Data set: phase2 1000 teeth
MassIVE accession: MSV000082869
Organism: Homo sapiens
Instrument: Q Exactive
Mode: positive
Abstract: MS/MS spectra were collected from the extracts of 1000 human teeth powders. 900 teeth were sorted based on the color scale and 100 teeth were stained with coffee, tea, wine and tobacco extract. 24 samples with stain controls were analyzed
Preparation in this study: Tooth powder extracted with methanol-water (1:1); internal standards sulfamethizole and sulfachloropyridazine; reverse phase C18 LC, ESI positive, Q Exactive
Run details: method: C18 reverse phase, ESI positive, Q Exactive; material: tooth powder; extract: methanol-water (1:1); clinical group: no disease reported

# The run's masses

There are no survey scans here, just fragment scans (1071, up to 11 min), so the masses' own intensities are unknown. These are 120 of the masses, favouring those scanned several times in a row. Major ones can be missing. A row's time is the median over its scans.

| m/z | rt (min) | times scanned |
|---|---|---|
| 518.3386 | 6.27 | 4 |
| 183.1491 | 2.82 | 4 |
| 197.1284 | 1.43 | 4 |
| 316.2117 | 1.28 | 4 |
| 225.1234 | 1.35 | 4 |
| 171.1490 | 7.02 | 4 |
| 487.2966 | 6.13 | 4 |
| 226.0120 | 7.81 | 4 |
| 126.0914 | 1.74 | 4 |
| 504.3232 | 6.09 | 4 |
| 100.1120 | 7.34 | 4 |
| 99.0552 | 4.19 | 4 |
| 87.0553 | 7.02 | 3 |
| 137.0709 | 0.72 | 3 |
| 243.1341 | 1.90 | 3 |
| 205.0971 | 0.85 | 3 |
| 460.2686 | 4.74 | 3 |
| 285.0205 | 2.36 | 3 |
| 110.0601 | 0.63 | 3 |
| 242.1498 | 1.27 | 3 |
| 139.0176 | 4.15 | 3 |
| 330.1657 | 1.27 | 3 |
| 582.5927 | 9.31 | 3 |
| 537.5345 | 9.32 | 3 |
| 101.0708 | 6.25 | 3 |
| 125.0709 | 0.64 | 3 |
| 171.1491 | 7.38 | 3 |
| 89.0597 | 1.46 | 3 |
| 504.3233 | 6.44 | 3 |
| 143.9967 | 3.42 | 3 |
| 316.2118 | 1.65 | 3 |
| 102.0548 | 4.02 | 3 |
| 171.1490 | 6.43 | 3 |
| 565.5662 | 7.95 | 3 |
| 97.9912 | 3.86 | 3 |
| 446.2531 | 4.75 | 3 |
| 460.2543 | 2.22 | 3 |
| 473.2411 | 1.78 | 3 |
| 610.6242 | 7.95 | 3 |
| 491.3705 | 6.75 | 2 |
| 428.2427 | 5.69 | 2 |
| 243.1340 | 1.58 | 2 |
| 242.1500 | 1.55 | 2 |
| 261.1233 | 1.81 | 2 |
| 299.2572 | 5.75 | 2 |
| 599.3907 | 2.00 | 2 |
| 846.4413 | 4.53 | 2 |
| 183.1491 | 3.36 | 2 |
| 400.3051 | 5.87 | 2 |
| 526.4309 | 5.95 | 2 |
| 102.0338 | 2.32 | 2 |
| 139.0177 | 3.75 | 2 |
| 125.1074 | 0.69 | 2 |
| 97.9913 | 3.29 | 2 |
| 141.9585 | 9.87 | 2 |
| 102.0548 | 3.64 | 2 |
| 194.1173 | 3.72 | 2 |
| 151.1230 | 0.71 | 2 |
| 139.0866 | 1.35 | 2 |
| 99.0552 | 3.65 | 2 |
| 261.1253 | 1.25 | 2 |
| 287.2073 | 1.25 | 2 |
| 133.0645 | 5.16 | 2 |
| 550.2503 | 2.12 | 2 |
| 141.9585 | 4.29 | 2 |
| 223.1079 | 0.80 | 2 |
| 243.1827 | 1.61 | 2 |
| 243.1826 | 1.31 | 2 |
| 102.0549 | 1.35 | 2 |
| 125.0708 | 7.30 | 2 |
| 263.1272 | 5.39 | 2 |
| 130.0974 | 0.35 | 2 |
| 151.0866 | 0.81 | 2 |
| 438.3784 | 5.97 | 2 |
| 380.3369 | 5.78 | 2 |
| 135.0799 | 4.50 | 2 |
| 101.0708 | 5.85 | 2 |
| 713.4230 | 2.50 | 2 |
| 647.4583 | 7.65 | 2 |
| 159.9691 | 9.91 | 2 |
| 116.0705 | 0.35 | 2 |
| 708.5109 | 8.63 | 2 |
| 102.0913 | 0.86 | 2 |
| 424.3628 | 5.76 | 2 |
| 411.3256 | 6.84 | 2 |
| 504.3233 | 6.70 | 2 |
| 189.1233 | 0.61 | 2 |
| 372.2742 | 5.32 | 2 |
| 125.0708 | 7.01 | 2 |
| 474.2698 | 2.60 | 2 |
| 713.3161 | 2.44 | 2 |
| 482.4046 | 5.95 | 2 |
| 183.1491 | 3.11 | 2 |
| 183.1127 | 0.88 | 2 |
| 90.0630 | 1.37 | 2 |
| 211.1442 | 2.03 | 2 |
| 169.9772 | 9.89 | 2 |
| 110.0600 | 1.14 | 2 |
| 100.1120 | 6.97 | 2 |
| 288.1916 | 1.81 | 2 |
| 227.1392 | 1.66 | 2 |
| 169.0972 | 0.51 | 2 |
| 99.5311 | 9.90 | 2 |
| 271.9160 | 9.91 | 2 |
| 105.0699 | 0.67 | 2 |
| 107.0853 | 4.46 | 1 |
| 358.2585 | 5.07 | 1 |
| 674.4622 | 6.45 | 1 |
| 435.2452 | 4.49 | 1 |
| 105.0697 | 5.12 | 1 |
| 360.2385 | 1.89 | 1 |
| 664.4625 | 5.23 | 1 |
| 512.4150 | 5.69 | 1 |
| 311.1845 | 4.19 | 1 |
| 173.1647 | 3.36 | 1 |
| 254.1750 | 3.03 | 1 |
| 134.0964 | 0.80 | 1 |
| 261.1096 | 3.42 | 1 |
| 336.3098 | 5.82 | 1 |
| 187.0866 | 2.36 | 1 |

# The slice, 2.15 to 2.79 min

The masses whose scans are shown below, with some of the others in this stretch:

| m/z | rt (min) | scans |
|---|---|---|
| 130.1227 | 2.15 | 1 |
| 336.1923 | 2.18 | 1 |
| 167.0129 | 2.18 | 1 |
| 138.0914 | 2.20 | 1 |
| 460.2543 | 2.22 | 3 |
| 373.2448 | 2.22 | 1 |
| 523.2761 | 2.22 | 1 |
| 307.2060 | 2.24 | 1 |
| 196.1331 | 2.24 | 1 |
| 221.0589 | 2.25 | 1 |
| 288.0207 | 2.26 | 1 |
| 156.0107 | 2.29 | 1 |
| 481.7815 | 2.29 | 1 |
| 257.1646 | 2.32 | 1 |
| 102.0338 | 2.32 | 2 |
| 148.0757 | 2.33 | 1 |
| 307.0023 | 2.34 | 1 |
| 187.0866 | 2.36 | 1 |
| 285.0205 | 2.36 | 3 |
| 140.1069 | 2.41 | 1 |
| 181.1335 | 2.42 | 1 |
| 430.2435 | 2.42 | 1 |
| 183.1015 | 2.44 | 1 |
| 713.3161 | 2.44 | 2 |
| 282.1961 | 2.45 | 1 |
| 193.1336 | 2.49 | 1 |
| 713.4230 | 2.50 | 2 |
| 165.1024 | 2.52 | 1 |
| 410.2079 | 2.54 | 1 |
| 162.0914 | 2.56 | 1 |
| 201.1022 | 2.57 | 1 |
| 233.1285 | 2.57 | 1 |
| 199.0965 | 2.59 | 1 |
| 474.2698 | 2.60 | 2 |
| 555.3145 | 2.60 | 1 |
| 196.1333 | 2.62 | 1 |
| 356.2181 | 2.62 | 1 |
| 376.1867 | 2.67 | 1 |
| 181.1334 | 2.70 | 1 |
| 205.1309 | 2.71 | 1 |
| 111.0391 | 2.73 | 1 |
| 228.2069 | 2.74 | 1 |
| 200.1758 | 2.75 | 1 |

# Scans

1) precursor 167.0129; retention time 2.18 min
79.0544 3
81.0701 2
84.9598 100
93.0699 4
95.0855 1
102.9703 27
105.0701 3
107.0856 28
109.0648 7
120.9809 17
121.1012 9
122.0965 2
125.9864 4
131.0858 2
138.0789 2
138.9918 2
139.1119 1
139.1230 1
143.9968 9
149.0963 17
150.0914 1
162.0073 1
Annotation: Likely inorganic or metal-containing ion. This scan alone may not settle the call. Estimated probability 0.78.

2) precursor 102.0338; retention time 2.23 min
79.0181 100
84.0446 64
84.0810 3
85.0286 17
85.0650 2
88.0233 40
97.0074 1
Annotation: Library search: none. No confident formula.

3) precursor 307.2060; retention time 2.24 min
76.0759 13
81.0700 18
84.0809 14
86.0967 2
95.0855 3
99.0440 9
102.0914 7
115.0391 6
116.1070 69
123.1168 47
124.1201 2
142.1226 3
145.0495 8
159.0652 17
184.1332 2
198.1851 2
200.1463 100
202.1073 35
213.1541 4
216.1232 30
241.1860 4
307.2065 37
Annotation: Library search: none. No confident formula. By mass alone: 123.1168 C9H15+, 116.1070 C6H14NO+, 102.0914 C5H12NO+, 99.0440 C5H7O2+, 84.0809 C5H10N+, 81.0700 C6H9+, 76.0759 C3H10NO+.

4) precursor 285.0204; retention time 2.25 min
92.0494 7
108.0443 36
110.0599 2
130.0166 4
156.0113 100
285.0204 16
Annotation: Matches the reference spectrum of Sulfachloropyridazine. Formula C10H9ClN4O2S, ion [M+H]+, structure Nc1ccc(S(=O)(=O)Nc2ccc(Cl)nn2)cc1.
Peak assignments: m/z 92.0494 C6H6N+ (*c1ccc(N)cc1); m/z 108.0443 C6H6NO+ (C4H4ClN3OS lost); m/z 110.0599 C6H8NO+ (C4H2ClN3OS lost); m/z 130.0166 C4H5ClN3+ (*Nc1ccc(Cl)nn1); m/z 156.0113 C6H6NO2S+ (*S(=O)(=O)c1ccc(N)cc1); m/z 285.0204 precursor

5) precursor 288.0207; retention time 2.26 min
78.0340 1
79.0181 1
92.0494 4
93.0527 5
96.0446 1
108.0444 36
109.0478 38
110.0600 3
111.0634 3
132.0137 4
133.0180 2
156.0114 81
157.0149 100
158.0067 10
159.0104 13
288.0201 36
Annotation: Likely Cc1onc(NS(=O)(=O)c2ccc(N)cc2)c1Cl (C10H10ClN3O3S, [M+H]+). Estimated probability 0.73.
Peak assignments: m/z 92.0494 C6H6N+ (*c1ccc(N)cc1); m/z 108.0444 C6H6NO+ (C4H5ClN2O2S lost); m/z 156.0114 C6H6NO2S+ (*S(=O)(=O)c1ccc(N)cc1); m/z 159.0104 C6H7O3S+ (C4H4ClN3 lost); m/z 288.0201 precursor
Candidates for C10H10ClN3O3S [M+H]+, with the chance of each: Cc1onc(NS(=O)(=O)c2ccc(N)cc2)c1Cl 73%; other 27%

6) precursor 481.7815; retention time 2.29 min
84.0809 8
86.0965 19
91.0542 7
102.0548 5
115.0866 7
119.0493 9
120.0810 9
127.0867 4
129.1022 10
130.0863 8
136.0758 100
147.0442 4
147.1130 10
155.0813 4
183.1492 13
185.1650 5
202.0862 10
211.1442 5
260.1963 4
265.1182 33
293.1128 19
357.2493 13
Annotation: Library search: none. No confident formula. By mass alone: 147.1130 C6H15N2O2+, 136.0758 C8H10NO+, 130.0863 C6H12NO2+, 129.1022 C6H13N2O+, 120.0810 C8H10N+, 115.0866 C5H11N2O+, 91.0542 C7H7+, 86.0965 C5H12N+, 84.0809 C5H10N+. Often a marker: 136.0758 (tyrosine immonium), 86.0965 (leucine or isoleucine immonium); isomers are possible.

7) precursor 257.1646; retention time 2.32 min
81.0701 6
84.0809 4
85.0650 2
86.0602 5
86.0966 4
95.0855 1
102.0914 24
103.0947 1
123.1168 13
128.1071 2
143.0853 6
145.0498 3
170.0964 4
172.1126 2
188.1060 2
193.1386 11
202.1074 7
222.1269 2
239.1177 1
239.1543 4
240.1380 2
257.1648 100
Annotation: Tentative composition C16H21N2O+. This scan alone may not settle the call. Estimated probability 0.82.
Peak assignments: m/z 81.0701 C6H9+ (C10H12N2O lost); m/z 84.0809 C5H10N+ (C11H11NO lost); m/z 85.0650 C5H9O+ (C11H12N2 lost); m/z 86.0602 C4H8NO+ (C12H13N lost); m/z 86.0966 C5H12N+ (C11H9NO lost); m/z 95.0855 C7H11+ (C9H10N2O lost); m/z 102.0914 C5H12NO+ (C11H9N lost); m/z 123.1168 C9H15+ (C7H6N2O lost); m/z 128.1071 C7H14NO+ (C9H7N lost); m/z 143.0853 C11H11+ (C5H10N2O lost); m/z 170.0964 C12H12N+ (C4H9NO lost); m/z 172.1126 C12H14N+ (C4H7NO lost); m/z 188.1060 C12H14NO+ (C4H7N lost); m/z 222.1269 C16H16N+ (H2O + NH3 lost); m/z 239.1543 C16H19N2+ (H2O lost); m/z 240.1380 C16H18NO+ (NH3 lost); m/z 257.1648 precursor

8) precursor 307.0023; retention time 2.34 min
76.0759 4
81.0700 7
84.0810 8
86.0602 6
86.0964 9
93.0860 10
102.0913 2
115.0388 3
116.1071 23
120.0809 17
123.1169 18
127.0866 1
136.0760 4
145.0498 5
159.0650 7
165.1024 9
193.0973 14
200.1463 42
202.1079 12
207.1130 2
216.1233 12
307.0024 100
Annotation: Comes out with scan 4, and together they fit one molecule, C10H9ClN4O2S, as [M+H]+ there and [M+Na]+ here. The ion is then C10H9ClN4NaO2S+.

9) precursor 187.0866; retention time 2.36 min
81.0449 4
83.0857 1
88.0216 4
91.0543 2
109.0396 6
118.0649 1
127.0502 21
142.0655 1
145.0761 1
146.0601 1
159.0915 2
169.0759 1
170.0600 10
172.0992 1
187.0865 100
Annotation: Ion C11H11N2O+, likely [M+H]+ of C11H10N2O; structure open.

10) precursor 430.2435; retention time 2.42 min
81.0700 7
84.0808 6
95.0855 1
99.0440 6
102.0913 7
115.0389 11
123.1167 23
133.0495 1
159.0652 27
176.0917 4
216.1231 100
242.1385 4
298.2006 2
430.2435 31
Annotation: Likely COC(=O)CCC(=O)OCCN1C(C)(C)CC(OC(=O)CCC(=O)OC)CC1(C)C (C21H35NO8, [M+H]+). Estimated probability 0.78.
Peak assignments: m/z 81.0700 C6H9+; m/z 84.0808 C5H10N+ tetrahydropyridinium (piperidine type); m/z 99.0440 C5H7O2+; m/z 102.0913 C5H12NO+; m/z 115.0389 C5H7O3+ (*C(=O)CCC(=O)OC); m/z 123.1167 C9H15+; m/z 159.0652 C7H11O4+ (*CCOC(=O)CCC(=O)OC); m/z 216.1231 C10H18NO4+; m/z 242.1385 C12H20NO4+ (C9H16O4 lost); m/z 430.2435 precursor
Candidates for C21H35NO8 [M+H]+, with the chance of each: COC(=O)CCC(=O)OCCN1C(C)(C)CC(OC(=O)CCC(=O)OC)CC1(C)C 78%; other 22%

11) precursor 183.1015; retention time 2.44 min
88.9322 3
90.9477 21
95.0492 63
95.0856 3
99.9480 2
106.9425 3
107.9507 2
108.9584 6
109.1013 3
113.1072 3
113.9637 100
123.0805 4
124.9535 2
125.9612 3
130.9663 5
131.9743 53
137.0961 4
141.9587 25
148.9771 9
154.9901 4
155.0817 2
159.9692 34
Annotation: Tentative composition C10H15O3+. Possibly formed in the source. Some main peaks are unassigned, so the spectrum may be mixed.

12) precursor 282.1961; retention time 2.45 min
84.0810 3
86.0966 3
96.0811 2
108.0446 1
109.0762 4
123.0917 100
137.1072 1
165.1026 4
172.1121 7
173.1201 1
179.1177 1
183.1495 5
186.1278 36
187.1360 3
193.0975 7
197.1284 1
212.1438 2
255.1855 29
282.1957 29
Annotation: The ion is C18H24N3+. This scan alone may not settle the call. Estimated probability 0.92.
Peak assignments: m/z 109.0762 C6H9N2+ (C12H15N lost); m/z 123.0917 C7H11N2+ (C11H13N lost); m/z 172.1121 C12H14N+ (C6H10N2 lost); m/z 186.1278 C13H16N+ (C5H8N2 lost); m/z 255.1855 C17H23N2+ (HCN lost); m/z 282.1957 precursor

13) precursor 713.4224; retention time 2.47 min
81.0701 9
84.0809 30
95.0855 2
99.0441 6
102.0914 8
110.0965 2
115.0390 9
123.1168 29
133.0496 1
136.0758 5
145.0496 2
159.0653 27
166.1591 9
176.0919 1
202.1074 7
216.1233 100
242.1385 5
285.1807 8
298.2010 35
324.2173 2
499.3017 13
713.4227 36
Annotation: Tentative composition C36H61N2O12+. Estimated probability 0.67.
Peak assignments: m/z 81.0701 C6H9+; m/z 84.0809 C5H10N+; m/z 99.0441 C5H7O2+; m/z 102.0914 C5H12NO+; m/z 115.0390 C5H7O3+; m/z 123.1168 C9H15+; m/z 136.0758 C8H10NO+; m/z 159.0653 C7H11O4+; m/z 166.1591 C11H20N+; m/z 202.1074 C9H16NO4+; m/z 216.1233 C10H18NO4+; m/z 242.1385 C12H20NO4+; m/z 285.1807 C14H25N2O4+; m/z 298.2010 C16H28NO4+; m/z 499.3017 C25H43N2O8+; m/z 713.4227 precursor

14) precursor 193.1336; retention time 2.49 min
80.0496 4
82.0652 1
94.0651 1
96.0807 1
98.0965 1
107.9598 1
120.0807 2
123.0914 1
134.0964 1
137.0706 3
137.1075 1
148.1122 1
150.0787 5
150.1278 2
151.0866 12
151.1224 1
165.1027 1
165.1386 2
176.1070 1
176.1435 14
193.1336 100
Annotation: Ion C11H17N2O+, likely [M+H]+ of C11H16N2O; structure open. Estimated probability 0.86.
Peak assignments: m/z 80.0496 C5H6N+ (C6H11NO lost); m/z 82.0652 C5H8N+ (C6H9NO lost); m/z 94.0651 C6H8N+ (C5H9NO lost); m/z 96.0807 C6H10N+ (C5H7NO lost); m/z 120.0807 C8H10N+ (C3H7NO lost); m/z 123.0914 C7H11N2+ (C4H6O lost); m/z 134.0964 C9H12N+ (C2H5NO lost); m/z 137.0706 C7H9N2O+ (C4H8 lost); m/z 137.1075 C8H13N2+ (C3H4O lost); m/z 148.1122 C10H14N+ (CH3NO lost); m/z 150.0787 C8H10N2O+•; m/z 150.1278 C10H16N+ (HNCO lost); m/z 151.0866 C8H11N2O+ (C3H6 lost); m/z 165.1027 C9H13N2O+ (C2H4 lost); m/z 165.1386 C10H17N2+ (CO lost); m/z 176.1070 C11H14NO+ (NH3 lost); m/z 193.1336 precursor
Candidates for C11H16N2O [M+H]+, with the chance of each: Le-pyrrolopyrazine B, CC(C)Cc1ncc2n(c1=O)CCC2 20%; 3-propan-2-yl-3,4,6,7-tetrahydro-1H-quinoxalin-2-one, CC(C)C1NC2=CCCC=C2NC1=O 3%; other 77%

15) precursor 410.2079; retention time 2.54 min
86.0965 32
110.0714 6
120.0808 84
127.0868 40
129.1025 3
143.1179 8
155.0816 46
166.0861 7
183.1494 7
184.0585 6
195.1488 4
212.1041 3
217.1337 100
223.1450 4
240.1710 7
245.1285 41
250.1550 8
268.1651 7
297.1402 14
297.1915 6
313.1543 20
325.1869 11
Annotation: Tentatively Pro-Phe-Phe, O=C(O)C(Cc1ccccc1)NC(=O)C(Cc1ccccc1)NC(=O)C1CCCN1 or a related isomer (C23H27N3O4, [M+H]+). Estimated probability 0.70.
Peak assignments: m/z 86.0965 C5H12N+; m/z 110.0714 C5H8N3+; m/z 120.0808 C8H10N+; m/z 127.0868 C6H11N2O+; m/z 143.1179 C7H15N2O+; m/z 155.0816 C7H11N2O2+; m/z 166.0861 C9H12NO2+; m/z 183.1494 C10H19N2O+; m/z 217.1337 C13H17N2O+ (C10H11NO3 lost); m/z 240.1710 C12H22N3O2+ (C11H6O2 lost); m/z 245.1285 C14H17N2O2+ (C9H11NO2 lost); m/z 250.1550 C13H20N3O2+ (C10H8O2 lost); m/z 268.1651 C13H22N3O3+ (C10H6O lost); m/z 313.1543 C18H21N2O3+ (C5H7NO lost)

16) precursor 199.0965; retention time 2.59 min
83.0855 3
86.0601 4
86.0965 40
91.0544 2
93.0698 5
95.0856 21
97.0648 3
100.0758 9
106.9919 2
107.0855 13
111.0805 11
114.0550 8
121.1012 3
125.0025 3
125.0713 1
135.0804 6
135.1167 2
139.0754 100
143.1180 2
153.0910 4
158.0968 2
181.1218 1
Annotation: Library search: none. No confident formula. Mass differences fit C2H4O2 to 139.0754. By mass alone: 111.0805 C7H11O+, 107.0855 C8H11+, 95.0856 C7H11+, 93.0698 C7H9+.

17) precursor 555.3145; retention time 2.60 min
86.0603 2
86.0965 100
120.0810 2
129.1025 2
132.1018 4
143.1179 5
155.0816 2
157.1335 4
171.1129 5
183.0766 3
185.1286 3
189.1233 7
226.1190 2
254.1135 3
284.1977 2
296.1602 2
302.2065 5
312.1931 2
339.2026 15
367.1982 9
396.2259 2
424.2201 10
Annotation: Ion C25H43N6O8+, likely [M+H]+ of C25H42N6O8; structure open. Estimated probability 0.74.
Peak assignments: m/z 86.0965 C5H12N+; m/z 132.1018 C6H14NO2+; m/z 143.1179 C7H15N2O+; m/z 157.1335 C8H17N2O+; m/z 171.1129 C8H15N2O2+; m/z 189.1233 C8H17N2O3+; m/z 302.2065 C14H28N3O4+; m/z 367.1982 C17H27N4O5+ (C8H16N2O3 lost); m/z 424.2201 C19H30N5O6+ (C6H13NO2 lost)

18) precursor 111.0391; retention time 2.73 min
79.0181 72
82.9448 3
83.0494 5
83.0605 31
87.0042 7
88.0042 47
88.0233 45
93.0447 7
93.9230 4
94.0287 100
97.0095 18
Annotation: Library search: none. No confident formula.

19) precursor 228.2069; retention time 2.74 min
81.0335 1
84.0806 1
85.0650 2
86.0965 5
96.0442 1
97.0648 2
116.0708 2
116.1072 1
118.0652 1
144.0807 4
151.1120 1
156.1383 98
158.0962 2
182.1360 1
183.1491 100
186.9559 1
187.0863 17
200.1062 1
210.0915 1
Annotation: Ion C12H26N3O+, likely [M+H]+ of C12H25N3O; structure open. This scan alone may not settle the call. Estimated probability 0.77.
Peak assignments: m/z 86.0965 C5H12N+ (C7H14N2O lost); m/z 156.1383 C9H18NO+ (C3H8N2 lost); m/z 183.1491 C10H19N2O+ (C2H7N lost)

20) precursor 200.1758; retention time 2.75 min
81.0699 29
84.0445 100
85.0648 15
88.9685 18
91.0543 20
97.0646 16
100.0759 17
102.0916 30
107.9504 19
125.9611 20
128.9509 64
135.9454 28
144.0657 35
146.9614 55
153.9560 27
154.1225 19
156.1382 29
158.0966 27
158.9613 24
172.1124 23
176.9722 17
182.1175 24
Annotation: The ion is C10H22N3O+. This scan alone may not settle the call.

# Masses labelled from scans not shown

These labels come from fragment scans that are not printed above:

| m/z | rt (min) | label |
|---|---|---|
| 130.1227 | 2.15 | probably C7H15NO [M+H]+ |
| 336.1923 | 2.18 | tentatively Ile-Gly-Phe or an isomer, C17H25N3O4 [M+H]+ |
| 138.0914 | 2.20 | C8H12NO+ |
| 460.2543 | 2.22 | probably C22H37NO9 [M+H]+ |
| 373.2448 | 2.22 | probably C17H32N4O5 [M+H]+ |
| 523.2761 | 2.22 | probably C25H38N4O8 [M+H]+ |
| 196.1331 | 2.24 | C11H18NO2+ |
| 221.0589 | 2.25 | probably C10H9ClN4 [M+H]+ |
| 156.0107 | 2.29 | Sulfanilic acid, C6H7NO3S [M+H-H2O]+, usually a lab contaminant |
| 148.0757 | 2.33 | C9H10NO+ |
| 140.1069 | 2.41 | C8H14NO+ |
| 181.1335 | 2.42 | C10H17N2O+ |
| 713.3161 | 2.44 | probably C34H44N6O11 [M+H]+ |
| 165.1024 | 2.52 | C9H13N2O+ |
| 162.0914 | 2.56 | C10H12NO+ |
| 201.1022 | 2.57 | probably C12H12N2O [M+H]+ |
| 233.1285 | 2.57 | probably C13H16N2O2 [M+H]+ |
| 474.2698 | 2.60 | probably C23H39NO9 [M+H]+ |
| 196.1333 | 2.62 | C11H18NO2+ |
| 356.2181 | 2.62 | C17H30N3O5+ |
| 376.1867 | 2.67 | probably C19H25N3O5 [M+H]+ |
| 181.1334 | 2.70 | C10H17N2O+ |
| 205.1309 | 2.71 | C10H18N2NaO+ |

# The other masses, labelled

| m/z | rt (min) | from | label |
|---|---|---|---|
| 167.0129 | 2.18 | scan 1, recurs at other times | probably an inorganic or metal-containing ion (perhaps background, or a peak's tail) |
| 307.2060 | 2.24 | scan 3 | unknown |
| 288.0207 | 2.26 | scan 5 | likely Cc1onc(NS(=O)(=O)c2ccc(N)cc2)c1Cl, C10H10ClN3O3S [M+H]+, often an added standard |
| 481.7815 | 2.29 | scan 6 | unknown |
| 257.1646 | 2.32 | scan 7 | tentatively C16H21N2O+ |
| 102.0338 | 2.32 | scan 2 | unknown |
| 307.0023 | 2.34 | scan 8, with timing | probably [M+Na]+ of the molecule that gives 285.0205 (putatively Sulfachloropyridazine), often an added standard |
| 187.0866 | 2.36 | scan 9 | probably C11H10N2O [M+H]+ |
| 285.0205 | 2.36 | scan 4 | putatively Sulfachloropyridazine, C10H9ClN4O2S [M+H]+, often an added standard |
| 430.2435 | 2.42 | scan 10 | likely COC(=O)CCC(=O)OCCN1C(C)(C)CC(OC(=O)CCC(=O)OC)CC1(C)C, C21H35NO8 [M+H]+, usually a lab contaminant |
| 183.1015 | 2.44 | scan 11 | tentatively C10H15O3+ (the spectrum may be mixed) |
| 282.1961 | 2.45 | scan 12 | probably C18H24N3+ |
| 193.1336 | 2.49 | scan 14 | probably C11H16N2O [M+H]+ |
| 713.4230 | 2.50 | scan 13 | tentatively C36H61N2O12+ |
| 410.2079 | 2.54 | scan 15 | tentatively Pro-Phe-Phe or an isomer, C23H27N3O4 [M+H]+ |
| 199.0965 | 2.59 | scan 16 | unknown |
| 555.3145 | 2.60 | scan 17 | probably C25H42N6O8 [M+H]+ |
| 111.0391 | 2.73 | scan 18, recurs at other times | unknown (perhaps background, or a peak's tail) |
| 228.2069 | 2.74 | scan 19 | probably C12H25N3O [M+H]+ |
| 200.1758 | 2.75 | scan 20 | probably C10H22N3O+ |

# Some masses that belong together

- At 2.36 min, 2 masses probably come from one molecule, putatively Sulfachloropyridazine (C10H9ClN4O2S), often an added standard: 285.0205 [M+H]+ and 307.0023 [M+Na]+.